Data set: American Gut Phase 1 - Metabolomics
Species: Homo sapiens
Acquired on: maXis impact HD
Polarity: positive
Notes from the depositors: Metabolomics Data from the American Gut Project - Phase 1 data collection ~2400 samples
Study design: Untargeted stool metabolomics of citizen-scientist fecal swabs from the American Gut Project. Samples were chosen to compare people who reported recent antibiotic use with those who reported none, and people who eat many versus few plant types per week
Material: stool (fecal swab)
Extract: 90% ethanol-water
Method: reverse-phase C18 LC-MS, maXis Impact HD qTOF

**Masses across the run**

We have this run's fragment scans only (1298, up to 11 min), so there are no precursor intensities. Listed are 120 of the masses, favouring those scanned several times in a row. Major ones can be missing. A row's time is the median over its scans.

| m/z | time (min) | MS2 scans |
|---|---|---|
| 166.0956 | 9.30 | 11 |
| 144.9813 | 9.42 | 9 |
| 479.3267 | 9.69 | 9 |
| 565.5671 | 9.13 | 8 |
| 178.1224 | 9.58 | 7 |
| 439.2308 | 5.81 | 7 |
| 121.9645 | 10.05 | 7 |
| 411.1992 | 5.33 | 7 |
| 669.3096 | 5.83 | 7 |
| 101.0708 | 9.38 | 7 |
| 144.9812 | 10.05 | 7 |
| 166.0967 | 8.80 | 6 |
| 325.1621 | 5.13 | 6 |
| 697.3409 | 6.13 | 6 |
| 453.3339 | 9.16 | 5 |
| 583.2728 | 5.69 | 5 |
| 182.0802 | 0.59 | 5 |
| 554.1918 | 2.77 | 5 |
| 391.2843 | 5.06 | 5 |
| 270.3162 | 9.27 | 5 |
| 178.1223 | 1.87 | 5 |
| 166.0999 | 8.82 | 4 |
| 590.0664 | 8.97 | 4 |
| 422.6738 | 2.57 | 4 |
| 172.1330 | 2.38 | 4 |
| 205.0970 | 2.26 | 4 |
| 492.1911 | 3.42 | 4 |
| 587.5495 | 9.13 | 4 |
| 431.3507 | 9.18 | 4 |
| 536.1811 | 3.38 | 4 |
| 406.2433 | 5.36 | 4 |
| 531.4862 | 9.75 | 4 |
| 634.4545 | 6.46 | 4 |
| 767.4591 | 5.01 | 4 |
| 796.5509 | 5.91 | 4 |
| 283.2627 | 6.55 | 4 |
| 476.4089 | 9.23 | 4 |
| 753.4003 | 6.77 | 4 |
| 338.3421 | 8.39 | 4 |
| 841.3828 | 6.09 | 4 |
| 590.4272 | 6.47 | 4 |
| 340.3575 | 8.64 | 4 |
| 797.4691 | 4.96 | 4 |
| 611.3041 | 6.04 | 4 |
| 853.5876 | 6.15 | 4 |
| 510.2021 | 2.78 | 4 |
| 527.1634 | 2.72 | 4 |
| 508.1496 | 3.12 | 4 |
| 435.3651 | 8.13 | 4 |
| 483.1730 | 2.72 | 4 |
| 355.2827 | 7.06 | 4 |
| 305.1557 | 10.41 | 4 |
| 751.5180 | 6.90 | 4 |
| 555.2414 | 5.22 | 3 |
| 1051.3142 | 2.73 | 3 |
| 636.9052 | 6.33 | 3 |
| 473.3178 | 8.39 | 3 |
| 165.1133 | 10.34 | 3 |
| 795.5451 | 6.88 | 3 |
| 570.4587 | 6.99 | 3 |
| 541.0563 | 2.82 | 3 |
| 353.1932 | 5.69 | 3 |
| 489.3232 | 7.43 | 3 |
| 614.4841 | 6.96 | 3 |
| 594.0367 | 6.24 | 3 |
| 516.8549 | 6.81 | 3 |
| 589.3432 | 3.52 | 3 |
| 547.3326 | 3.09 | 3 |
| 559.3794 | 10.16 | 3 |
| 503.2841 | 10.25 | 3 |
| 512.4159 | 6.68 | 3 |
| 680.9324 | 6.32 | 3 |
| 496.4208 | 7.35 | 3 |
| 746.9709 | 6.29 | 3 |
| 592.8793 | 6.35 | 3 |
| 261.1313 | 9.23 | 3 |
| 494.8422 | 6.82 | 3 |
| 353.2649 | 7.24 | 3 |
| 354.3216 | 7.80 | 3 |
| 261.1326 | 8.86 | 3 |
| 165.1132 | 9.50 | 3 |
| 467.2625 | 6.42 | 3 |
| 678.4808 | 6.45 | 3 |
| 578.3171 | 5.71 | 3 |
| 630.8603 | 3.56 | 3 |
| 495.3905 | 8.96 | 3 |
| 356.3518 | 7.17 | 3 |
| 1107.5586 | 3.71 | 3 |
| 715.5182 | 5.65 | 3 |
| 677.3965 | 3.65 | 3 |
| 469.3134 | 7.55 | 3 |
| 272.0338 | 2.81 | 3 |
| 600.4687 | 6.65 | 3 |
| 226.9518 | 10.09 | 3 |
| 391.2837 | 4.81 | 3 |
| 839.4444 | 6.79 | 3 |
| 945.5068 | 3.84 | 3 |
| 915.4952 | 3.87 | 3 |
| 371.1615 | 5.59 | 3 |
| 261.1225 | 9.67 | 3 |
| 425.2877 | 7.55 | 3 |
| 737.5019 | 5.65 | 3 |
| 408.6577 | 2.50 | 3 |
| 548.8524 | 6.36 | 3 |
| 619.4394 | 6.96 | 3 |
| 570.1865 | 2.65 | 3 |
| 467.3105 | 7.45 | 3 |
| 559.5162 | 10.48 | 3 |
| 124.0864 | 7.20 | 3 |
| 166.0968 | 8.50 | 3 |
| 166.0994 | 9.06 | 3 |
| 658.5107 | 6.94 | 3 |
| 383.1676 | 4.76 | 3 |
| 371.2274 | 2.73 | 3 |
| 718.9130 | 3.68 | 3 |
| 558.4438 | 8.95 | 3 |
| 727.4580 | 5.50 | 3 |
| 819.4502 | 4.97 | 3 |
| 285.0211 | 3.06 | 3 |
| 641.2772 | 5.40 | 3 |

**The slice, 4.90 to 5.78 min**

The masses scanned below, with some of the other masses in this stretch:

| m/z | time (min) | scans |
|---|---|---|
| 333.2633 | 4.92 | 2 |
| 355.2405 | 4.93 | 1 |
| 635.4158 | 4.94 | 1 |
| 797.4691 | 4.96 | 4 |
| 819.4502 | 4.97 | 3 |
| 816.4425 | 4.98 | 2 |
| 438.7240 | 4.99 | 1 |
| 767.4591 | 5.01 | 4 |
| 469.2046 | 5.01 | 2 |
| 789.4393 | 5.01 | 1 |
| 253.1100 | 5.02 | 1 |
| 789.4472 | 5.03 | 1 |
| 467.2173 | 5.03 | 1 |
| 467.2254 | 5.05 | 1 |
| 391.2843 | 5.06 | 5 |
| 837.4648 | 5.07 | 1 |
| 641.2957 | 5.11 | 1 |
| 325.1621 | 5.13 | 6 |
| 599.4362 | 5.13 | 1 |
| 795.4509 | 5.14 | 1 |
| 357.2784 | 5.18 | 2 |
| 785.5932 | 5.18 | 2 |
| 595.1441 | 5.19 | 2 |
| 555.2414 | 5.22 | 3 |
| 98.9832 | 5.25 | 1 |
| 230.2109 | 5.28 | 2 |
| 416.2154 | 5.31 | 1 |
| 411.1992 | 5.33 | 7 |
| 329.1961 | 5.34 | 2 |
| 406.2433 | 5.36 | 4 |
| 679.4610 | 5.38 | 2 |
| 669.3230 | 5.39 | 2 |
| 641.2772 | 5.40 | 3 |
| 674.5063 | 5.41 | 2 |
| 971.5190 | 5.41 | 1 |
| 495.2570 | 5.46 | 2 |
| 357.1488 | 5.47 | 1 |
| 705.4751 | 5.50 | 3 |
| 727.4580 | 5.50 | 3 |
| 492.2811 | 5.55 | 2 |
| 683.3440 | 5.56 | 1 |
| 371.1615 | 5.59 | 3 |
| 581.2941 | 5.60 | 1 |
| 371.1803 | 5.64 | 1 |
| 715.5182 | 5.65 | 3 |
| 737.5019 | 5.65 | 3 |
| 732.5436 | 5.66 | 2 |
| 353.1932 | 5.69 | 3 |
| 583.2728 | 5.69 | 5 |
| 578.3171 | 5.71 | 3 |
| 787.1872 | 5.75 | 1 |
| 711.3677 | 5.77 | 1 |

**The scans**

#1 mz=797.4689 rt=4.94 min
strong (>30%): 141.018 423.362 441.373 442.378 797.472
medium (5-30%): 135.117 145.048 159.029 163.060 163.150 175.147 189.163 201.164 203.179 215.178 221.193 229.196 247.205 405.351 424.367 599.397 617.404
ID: Tentatively Soyasaponin III, CC1(C)CC(O)C2(C)CCC3(C)C(=CCC4C5(C)CCC(OC6OC(C(=O)O)C(O)C(O)C6OC6OC(CO)C(O)C(O)C6O)C(C)(CO)C5CCC43C)C2C1 or a related isomer (C42H68O14, [M+H]+). Confidence 0.67. Class: Prenol lipids.
Peaks:
  135.117: C10H15+
  141.018: C6H5O4+
  159.029: C6H7O5+
  163.060: C6H11O5+
  175.147: C13H19+
  189.163: C14H21+
  201.164: C15H21+
  203.179: C15H23+
  247.205: C17H27O+
  405.351: C30H45+
  423.362: C30H47O+
  441.373: C30H49O2+
  599.397: C29H59O12+
  617.404: C36H57O8+
  797.472: C42H69O14+ precursor

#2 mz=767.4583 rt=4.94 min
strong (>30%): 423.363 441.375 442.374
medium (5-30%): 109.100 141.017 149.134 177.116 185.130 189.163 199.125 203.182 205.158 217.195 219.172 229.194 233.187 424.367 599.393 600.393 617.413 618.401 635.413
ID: Best ion formula, uncertain: C41H67O13+. A better scan would help confirm this.

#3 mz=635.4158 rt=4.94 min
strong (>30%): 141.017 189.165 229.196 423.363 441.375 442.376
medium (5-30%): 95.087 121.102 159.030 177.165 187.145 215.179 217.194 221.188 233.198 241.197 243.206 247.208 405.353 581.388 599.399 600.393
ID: Small ions: 121.102 C9H13+.

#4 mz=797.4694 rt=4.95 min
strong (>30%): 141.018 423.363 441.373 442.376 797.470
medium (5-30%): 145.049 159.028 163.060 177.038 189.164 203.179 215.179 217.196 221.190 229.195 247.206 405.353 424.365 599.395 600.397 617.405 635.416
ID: Tentatively Soyasaponin III, CC1(C)CC(O)C2(C)CCC3(C)C(=CCC4C5(C)CCC(OC6OC(C(=O)O)C(O)C(O)C6OC6OC(CO)C(O)C(O)C6O)C(C)(CO)C5CCC43C)C2C1 or a related isomer (C42H68O14, [M+H]+). Confidence 0.68. Class: Prenol lipids.
Peaks:
  141.018: C6H5O4+
  145.049: C6H9O4+
  159.028: C6H7O5+
  163.060: C6H11O5+
  177.038: C6H9O6+
  189.164: C14H21+
  203.179: C15H23+
  215.179: C16H23+
  217.196: C16H25+
  221.190: C15H25O+
  229.195: C17H25+
  247.206: C17H27O+
  405.353: C30H45+
  423.363: C30H47O+
  441.373: C30H49O2+
  599.395: C36H55O7+
  617.405: C36H57O8+
  635.416: C36H59O9+
  797.470: C42H69O14+ precursor

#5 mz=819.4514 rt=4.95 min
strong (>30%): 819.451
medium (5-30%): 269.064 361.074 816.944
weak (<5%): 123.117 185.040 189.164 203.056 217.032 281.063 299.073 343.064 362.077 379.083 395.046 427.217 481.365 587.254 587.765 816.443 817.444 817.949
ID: Appears at about the same time as scan 1, and the two masses fit one molecule, C42H68O14, as [M+H]+ there and [M+Na]+ here. So this ion is probably C42H68NaO14+.
Peaks:
  189.164: C14H21+
  203.056: C8H11O6+
  217.032: C6H10NaO7+
  281.063: C11H14NaO7+
  299.073: C11H16NaO8+
  379.083: C12H20NaO12+
  427.217: C18H35O11+

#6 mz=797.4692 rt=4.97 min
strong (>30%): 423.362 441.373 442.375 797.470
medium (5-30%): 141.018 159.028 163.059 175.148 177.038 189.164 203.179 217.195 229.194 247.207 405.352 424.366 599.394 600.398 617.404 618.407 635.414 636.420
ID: Tentatively Soyasaponin III, CC1(C)CC(O)C2(C)CCC3(C)C(=CCC4C5(C)CCC(OC6OC(C(=O)O)C(O)C(O)C6OC6OC(CO)C(O)C(O)C6O)C(C)(CO)C5CCC43C)C2C1 or a related isomer (C42H68O14, [M+H]+). Confidence 0.68. Class: Prenol lipids.
Peaks:
  141.018: C6H5O4+
  159.028: C6H7O5+
  163.059: C6H11O5+
  175.148: C13H19+
  177.038: C6H9O6+
  189.164: C14H21+
  203.179: C15H23+
  217.195: C16H25+
  229.194: C17H25+
  247.207: C17H27O+
  405.352: C30H45+
  423.362: C30H47O+
  441.373: C30H49O2+
  599.394: C36H55O7+
  617.404: C36H57O8+
  635.414: C36H59O9+
  797.470: C42H69O14+ precursor

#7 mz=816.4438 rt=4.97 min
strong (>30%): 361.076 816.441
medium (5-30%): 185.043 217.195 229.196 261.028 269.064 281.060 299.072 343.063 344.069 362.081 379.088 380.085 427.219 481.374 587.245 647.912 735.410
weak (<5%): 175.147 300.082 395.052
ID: Best ion formula, uncertain: C41H67O16+. What was isolated is the M+1 isotope of that ion. Confidence 0.69.

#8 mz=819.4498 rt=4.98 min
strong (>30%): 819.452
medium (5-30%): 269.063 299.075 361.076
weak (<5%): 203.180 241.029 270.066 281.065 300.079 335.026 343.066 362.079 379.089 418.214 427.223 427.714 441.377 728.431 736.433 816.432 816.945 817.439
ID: Appears at about the same time as scan 1, and together they fit one molecule, C42H68O14, as [M+H]+ there and [M+Na]+ here. That would make the ion C42H68NaO14+.
Peaks:
  203.180: C15H23+
  269.063: C10H14NaO7+
  281.065: C13H13O7+
  335.026: C11H11O12+
  343.066: C14H15O10+
  361.076: C14H17O11+
  379.089: C14H19O12+
  819.452: C42H68NaO14+ precursor
Structure candidates for C42H68O14 [M+Na]+, most likely first:
  Soyasaponin III, CC1(C)CC(O)C2(C)CCC3(C)C(=CCC4C5(C)CCC(OC6OC(C(=O)O)C(O)C(O)C6OC6OC(CO)C(O)C(O)C6O)C(C)(CO)C5CCC43C)C2C1: 0.45
  CC1(C)CC2C3=CCC4C5(C)CCC(OC6OC(C(=O)O)C(O)C(O)C6OC6OC(CO)C(O)C(O)C6O)C(C)(CO)C5CCC4(C)C3(C)CCC2(C)CC1O: 0.06
  CC1(C)CCC2(C(=O)O)CCC3(C)C(CCC4C5(C)CCCC(C)(OC6OC(C(=O)O)C(O)C(O)C6OC6OC(CO)C(O)C(O)C6O)C5CCC43C)C2(C)C1: 0.06
  CC1(C)CCC2(CO)C(O)CC3(C)C(=CCC4C5(C)CCC(OC6OC(C(=O)O)C(O)C(O)C6OC6OC(CO)C(O)C(O)C6O)C(C)(C)C5CCC43C)C2C1: 0.04
  something else: 0.39

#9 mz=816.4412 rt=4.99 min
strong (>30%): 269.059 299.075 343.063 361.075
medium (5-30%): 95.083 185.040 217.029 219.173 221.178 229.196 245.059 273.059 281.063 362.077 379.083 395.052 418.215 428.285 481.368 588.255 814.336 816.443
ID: Best ion formula, uncertain: C41H67O16+. What was isolated is the M+1 isotope of that ion. Confidence 0.54.

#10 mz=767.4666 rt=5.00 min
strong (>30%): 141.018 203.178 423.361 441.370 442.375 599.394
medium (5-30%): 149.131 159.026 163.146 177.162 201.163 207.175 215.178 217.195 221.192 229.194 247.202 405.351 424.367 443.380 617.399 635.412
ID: Small ions: 149.131 C11H17+.

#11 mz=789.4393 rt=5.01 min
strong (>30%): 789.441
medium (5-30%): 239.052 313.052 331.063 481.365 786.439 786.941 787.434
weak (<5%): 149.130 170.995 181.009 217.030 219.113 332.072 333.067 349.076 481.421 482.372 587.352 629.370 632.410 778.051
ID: Ion formula C41H66NaO13+; adduct and structure open. Confidence 0.98.
Peaks:
  181.009: C6H6NaO5+
  239.052: C9H12NaO6+
  313.052: C11H14NaO9+
  331.063: C11H16NaO10+
  481.421: C28H58NaO4+
  587.352: C32H52NaO8+
  629.370: C36H53O9+
  789.441: C41H66NaO13+ precursor
Structure candidates for C41H66O13 [M+Na]+, most likely first:
  Soyasaponin IV, CC1(C)CC(O)C2(C)CCC3(C)C(=CCC4C5(C)CCC(OC6OC(C(=O)O)C(O)C(O)C6OC6OCC(O)C(O)C6O)C(C)(CO)C5CCC43C)C2C1: 0.15
  CC1(C)CC(O)C2(C)CCC3(C)C(=CCC4C5(C)CCC(OC6OC(C(=O)O)C(O)C(O)C6OC6OC(CO)C(O)C6O)C(C)(CO)C5CCC43C)C2C1: 0.03
  something else: 0.82

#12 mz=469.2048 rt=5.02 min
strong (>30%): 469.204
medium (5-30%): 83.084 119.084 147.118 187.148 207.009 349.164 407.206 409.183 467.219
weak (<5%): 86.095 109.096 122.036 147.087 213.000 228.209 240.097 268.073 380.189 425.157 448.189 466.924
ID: Mass differences fit C2H4O2 to 409.183. Small ions: 83.084 C6H11+.

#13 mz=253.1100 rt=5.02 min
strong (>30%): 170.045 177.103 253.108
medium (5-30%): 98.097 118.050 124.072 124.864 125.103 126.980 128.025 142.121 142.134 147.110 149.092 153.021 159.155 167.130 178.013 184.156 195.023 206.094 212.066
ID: Small ions: 98.097 C6H12N+.

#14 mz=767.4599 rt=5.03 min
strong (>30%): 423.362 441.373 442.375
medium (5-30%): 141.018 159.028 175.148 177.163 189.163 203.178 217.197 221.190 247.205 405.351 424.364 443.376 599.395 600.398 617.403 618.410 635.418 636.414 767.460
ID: Tentatively Soyasaponin IV, CC1(C)CC(O)C2(C)CCC3(C)C(=CCC4C5(C)CCC(OC6OC(C(=O)O)C(O)C(O)C6OC6OCC(O)C(O)C6O)C(C)(CO)C5CCC43C)C2C1 or a related isomer (C41H66O13, [M+H]+). Confidence 0.57.
Peaks:
  141.018: C6H5O4+
  159.028: C6H7O5+
  175.148: C13H19+
  177.163: C13H21+
  189.163: C14H21+
  203.178: C15H23+
  221.190: C15H25O+
  247.205: C17H27O+
  405.351: C30H45+
  423.362: C30H47O+
  441.373: C30H49O2+
  599.395: C36H55O7+
  617.403: C36H57O8+
  635.418: C36H59O9+
  767.460: C41H67O13+ precursor
Structure candidates for C41H66O13 [M+H]+, most likely first:
  Soyasaponin IV, CC1(C)CC(O)C2(C)CCC3(C)C(=CCC4C5(C)CCC(OC6OC(C(=O)O)C(O)C(O)C6OC6OCC(O)C(O)C6O)C(C)(CO)C5CCC43C)C2C1: 0.17
  something else: 0.83

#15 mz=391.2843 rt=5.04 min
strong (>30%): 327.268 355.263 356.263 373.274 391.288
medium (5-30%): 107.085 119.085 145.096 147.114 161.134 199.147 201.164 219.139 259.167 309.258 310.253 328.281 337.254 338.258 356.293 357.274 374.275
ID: Tentatively 12-Ketolithocholic acid, CC(CCC(=O)O)C1CCC2C3CCC4CC(O)CCC4(C)C3CC(=O)C12C or a related isomer (C24H38O4, [M+H]+). Confidence 0.51. Class: Steroids and steroid derivatives.
Peaks:
  107.085: C8H11+
  119.085: C9H11+
  199.147: C15H19+
  201.164: C15H21+
  219.139: C14H19O2+
  309.258: C23H33+
  327.268: C23H35O+ loss of CH2O2 + H2O
  337.254: C24H33O+ loss of 3 H2O
  355.263: C24H35O2+ loss of 2 H2O
  373.274: C24H37O3+ loss of H2O
  391.288: C24H39O4+ precursor
Structure candidates for C24H38O4 [M+H]+, most likely first:
  12-Ketolithocholic acid, CC(CCC(=O)O)C1CCC2C3CCC4CC(O)CCC4(C)C3CC(=O)C12C: 0.23
  3beta-Hydroxy-11-oxo-5beta-cholan-24-oic Acid, CC(CCC(=O)O)C1CCC2C3CCC4CC(O)CCC4(C)C3C(=O)CC12C: 0.08
  3a,7k-chenodeoxy-cholic-acid, CC(CCC(=O)O)C1CCC2C3C(=O)CC4CC(O)CCC4(C)C3CCC12C: 0.05
  something else: 0.64

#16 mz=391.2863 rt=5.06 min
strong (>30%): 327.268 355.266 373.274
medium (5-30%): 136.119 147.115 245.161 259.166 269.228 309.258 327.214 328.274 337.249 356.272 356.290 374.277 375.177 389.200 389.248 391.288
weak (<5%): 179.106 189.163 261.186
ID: Ion formula C24H39O4+; adduct and structure open. A better scan would help confirm this.

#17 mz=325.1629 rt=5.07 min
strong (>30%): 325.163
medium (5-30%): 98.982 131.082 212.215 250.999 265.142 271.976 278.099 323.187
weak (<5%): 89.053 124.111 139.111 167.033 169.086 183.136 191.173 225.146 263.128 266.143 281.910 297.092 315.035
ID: Best ion formula, uncertain: C15H26NaO6+. A better scan would help confirm this.

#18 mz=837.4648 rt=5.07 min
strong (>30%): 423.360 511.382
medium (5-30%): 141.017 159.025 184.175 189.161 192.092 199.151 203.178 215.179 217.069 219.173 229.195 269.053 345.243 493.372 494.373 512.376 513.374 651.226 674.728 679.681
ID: Not annotated.

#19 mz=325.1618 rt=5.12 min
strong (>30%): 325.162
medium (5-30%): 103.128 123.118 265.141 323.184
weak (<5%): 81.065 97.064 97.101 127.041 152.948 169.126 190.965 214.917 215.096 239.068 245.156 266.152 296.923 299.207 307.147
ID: Best ion formula, uncertain: C15H26NaO6+. A better scan would help confirm this.

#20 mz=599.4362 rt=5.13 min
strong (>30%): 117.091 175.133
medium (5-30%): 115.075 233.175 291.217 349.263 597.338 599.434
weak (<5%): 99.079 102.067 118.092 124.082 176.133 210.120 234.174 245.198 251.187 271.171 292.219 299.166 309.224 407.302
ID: [M+H]+ of C30H62O11: PPG (10), CC(O)COC(C)COC(C)COC(C)COC(C)COC(C)COC(C)COC(C)COC(C)COC(C)CO, or an isomer much like it. Confidence 0.93. Class: Organooxygen compounds.
Peaks:
  115.075: C6H11O2+
  117.091: C6H13O2+
  175.133: C9H19O3+
  233.175: C12H25O4+
  291.217: C15H31O5+
  599.434: C30H63O11+ precursor
Structure candidates for C30H62O11 [M+H]+, most likely first:
  PPG (10), CC(O)COC(C)COC(C)COC(C)COC(C)COC(C)COC(C)COC(C)COC(C)COC(C)CO: 0.49
  CC(O)COC(C)COC(C)COC(C)COC(C)COCC(C)OCC(C)OCC(C)OCC(C)OCC(C)O: 0.09
  something else: 0.42

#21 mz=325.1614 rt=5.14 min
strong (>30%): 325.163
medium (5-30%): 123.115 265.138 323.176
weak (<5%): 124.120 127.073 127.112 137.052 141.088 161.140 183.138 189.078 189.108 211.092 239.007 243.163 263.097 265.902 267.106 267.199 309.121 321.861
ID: Best ion formula, uncertain: C15H26NaO6+. A better scan would help confirm this.

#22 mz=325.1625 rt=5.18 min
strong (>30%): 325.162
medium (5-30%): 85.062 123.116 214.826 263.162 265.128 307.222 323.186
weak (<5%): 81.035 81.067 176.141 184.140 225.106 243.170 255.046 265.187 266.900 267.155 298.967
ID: Best ion formula, uncertain: C15H26NaO6+. A better scan would help confirm this.

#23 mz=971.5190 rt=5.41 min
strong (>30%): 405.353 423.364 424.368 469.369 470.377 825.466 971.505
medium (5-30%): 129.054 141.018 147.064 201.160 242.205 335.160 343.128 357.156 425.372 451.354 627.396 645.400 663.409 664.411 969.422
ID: Best ion formula, uncertain: C49H79O19+.

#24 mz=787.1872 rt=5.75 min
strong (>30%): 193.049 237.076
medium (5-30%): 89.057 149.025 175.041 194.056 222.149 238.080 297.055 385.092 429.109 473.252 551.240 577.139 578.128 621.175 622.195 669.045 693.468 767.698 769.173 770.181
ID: Ion formula C40H35O17+; adduct and structure open. Confidence 0.92.
Peaks:
  193.049: C10H9O4+
  194.056: C10H10O4+•
  237.076: C12H13O5+
  385.092: C20H17O8+
  578.128: C26H26O15+•
  621.175: C36H29O10+
  769.173: C40H33O16+ loss of H2O
  770.181: C40H34O16+•
Structure candidates for C40H34O17 [M+H]+, most likely first:
  O=C(O)c1ccc(C(=O)OCCOC(=O)c2ccc(C(=O)OCCOC(=O)c3ccc(C(=O)OCCOC(=O)c4ccc(C(=O)OCCO)cc4)cc3)cc2)cc1: 0.32
  something else: 0.68

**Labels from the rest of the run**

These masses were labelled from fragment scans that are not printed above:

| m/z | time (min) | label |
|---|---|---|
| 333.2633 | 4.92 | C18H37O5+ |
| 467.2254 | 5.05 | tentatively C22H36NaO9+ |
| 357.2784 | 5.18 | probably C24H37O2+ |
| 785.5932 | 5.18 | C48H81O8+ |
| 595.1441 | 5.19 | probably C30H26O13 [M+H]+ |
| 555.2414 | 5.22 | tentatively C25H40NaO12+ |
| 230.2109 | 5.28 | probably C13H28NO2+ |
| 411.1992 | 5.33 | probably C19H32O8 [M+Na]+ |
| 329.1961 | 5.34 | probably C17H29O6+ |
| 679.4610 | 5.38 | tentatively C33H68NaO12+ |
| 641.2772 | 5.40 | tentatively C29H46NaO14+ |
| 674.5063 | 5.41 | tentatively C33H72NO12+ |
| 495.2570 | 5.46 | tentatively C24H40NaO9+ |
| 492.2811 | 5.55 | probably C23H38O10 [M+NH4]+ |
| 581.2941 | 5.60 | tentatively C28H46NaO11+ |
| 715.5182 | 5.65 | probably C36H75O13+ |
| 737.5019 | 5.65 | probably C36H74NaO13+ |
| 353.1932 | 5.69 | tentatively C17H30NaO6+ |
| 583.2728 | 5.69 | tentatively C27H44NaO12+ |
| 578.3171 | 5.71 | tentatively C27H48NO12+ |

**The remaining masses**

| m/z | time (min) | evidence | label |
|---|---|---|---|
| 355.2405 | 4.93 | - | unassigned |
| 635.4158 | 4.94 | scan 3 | unassigned |
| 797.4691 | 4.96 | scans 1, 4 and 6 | tentatively Soyasaponin III or an isomer, C42H68O14 [M+H]+ |
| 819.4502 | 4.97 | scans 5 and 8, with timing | probably [M+Na]+ of the molecule that gives 797.4691 (tentatively Soyasaponin III or an isomer) |
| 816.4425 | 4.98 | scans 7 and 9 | perhaps an isotope peak of C41H67O16+ |
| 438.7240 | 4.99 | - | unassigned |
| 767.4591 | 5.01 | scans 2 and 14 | tentatively Soyasaponin IV or an isomer, C41H66O13 [M+H]+ |
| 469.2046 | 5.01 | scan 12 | unassigned |
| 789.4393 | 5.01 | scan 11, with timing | probably [M+Na]+ of the molecule that gives 767.4591 (tentatively Soyasaponin IV or an isomer) |
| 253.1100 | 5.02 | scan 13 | unassigned |
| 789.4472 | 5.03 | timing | probably [M+Na]+ of the molecule that gives 767.4591 (tentatively Soyasaponin IV or an isomer) |
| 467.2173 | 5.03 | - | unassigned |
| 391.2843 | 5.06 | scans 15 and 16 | tentatively 12-Ketolithocholic acid or an isomer, C24H38O4 [M+H]+ |
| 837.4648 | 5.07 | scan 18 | unassigned |
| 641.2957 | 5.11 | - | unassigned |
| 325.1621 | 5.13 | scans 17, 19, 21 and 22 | tentatively C15H26NaO6+ |
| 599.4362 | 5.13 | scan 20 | PPG (10) or an isomer, C30H62O11 [M+H]+, usually a lab contaminant |
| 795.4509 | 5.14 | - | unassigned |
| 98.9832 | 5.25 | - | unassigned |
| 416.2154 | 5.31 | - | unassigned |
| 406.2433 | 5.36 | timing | probably [M+NH4]+ of the molecule that gives 411.1992 (C19H32O8) |
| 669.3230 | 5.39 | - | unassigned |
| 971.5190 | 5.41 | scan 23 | tentatively C49H79O19+ |
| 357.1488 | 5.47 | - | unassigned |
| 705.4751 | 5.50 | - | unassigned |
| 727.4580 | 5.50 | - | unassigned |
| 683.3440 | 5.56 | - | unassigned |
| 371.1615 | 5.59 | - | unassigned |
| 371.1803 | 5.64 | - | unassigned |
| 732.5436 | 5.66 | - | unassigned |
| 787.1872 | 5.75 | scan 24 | C40H35O17+ |
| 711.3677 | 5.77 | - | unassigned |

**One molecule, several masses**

- At 4.96 min, 2 masses probably come from one molecule, tentatively Soyasaponin III or an isomer (C42H68O14): 797.4691 [M+H]+ and 819.4502 [M+Na]+.
- At 5.01 min, 3 masses probably come from one molecule, tentatively Soyasaponin IV or an isomer (C41H66O13): 767.4591 [M+H]+, 789.4393 [M+Na]+ and 789.4472 [M+Na]+.
- At 5.33 min, 2 masses probably come from one molecule, C19H32O8: 411.1992 [M+Na]+ and 406.2433 [M+NH4]+.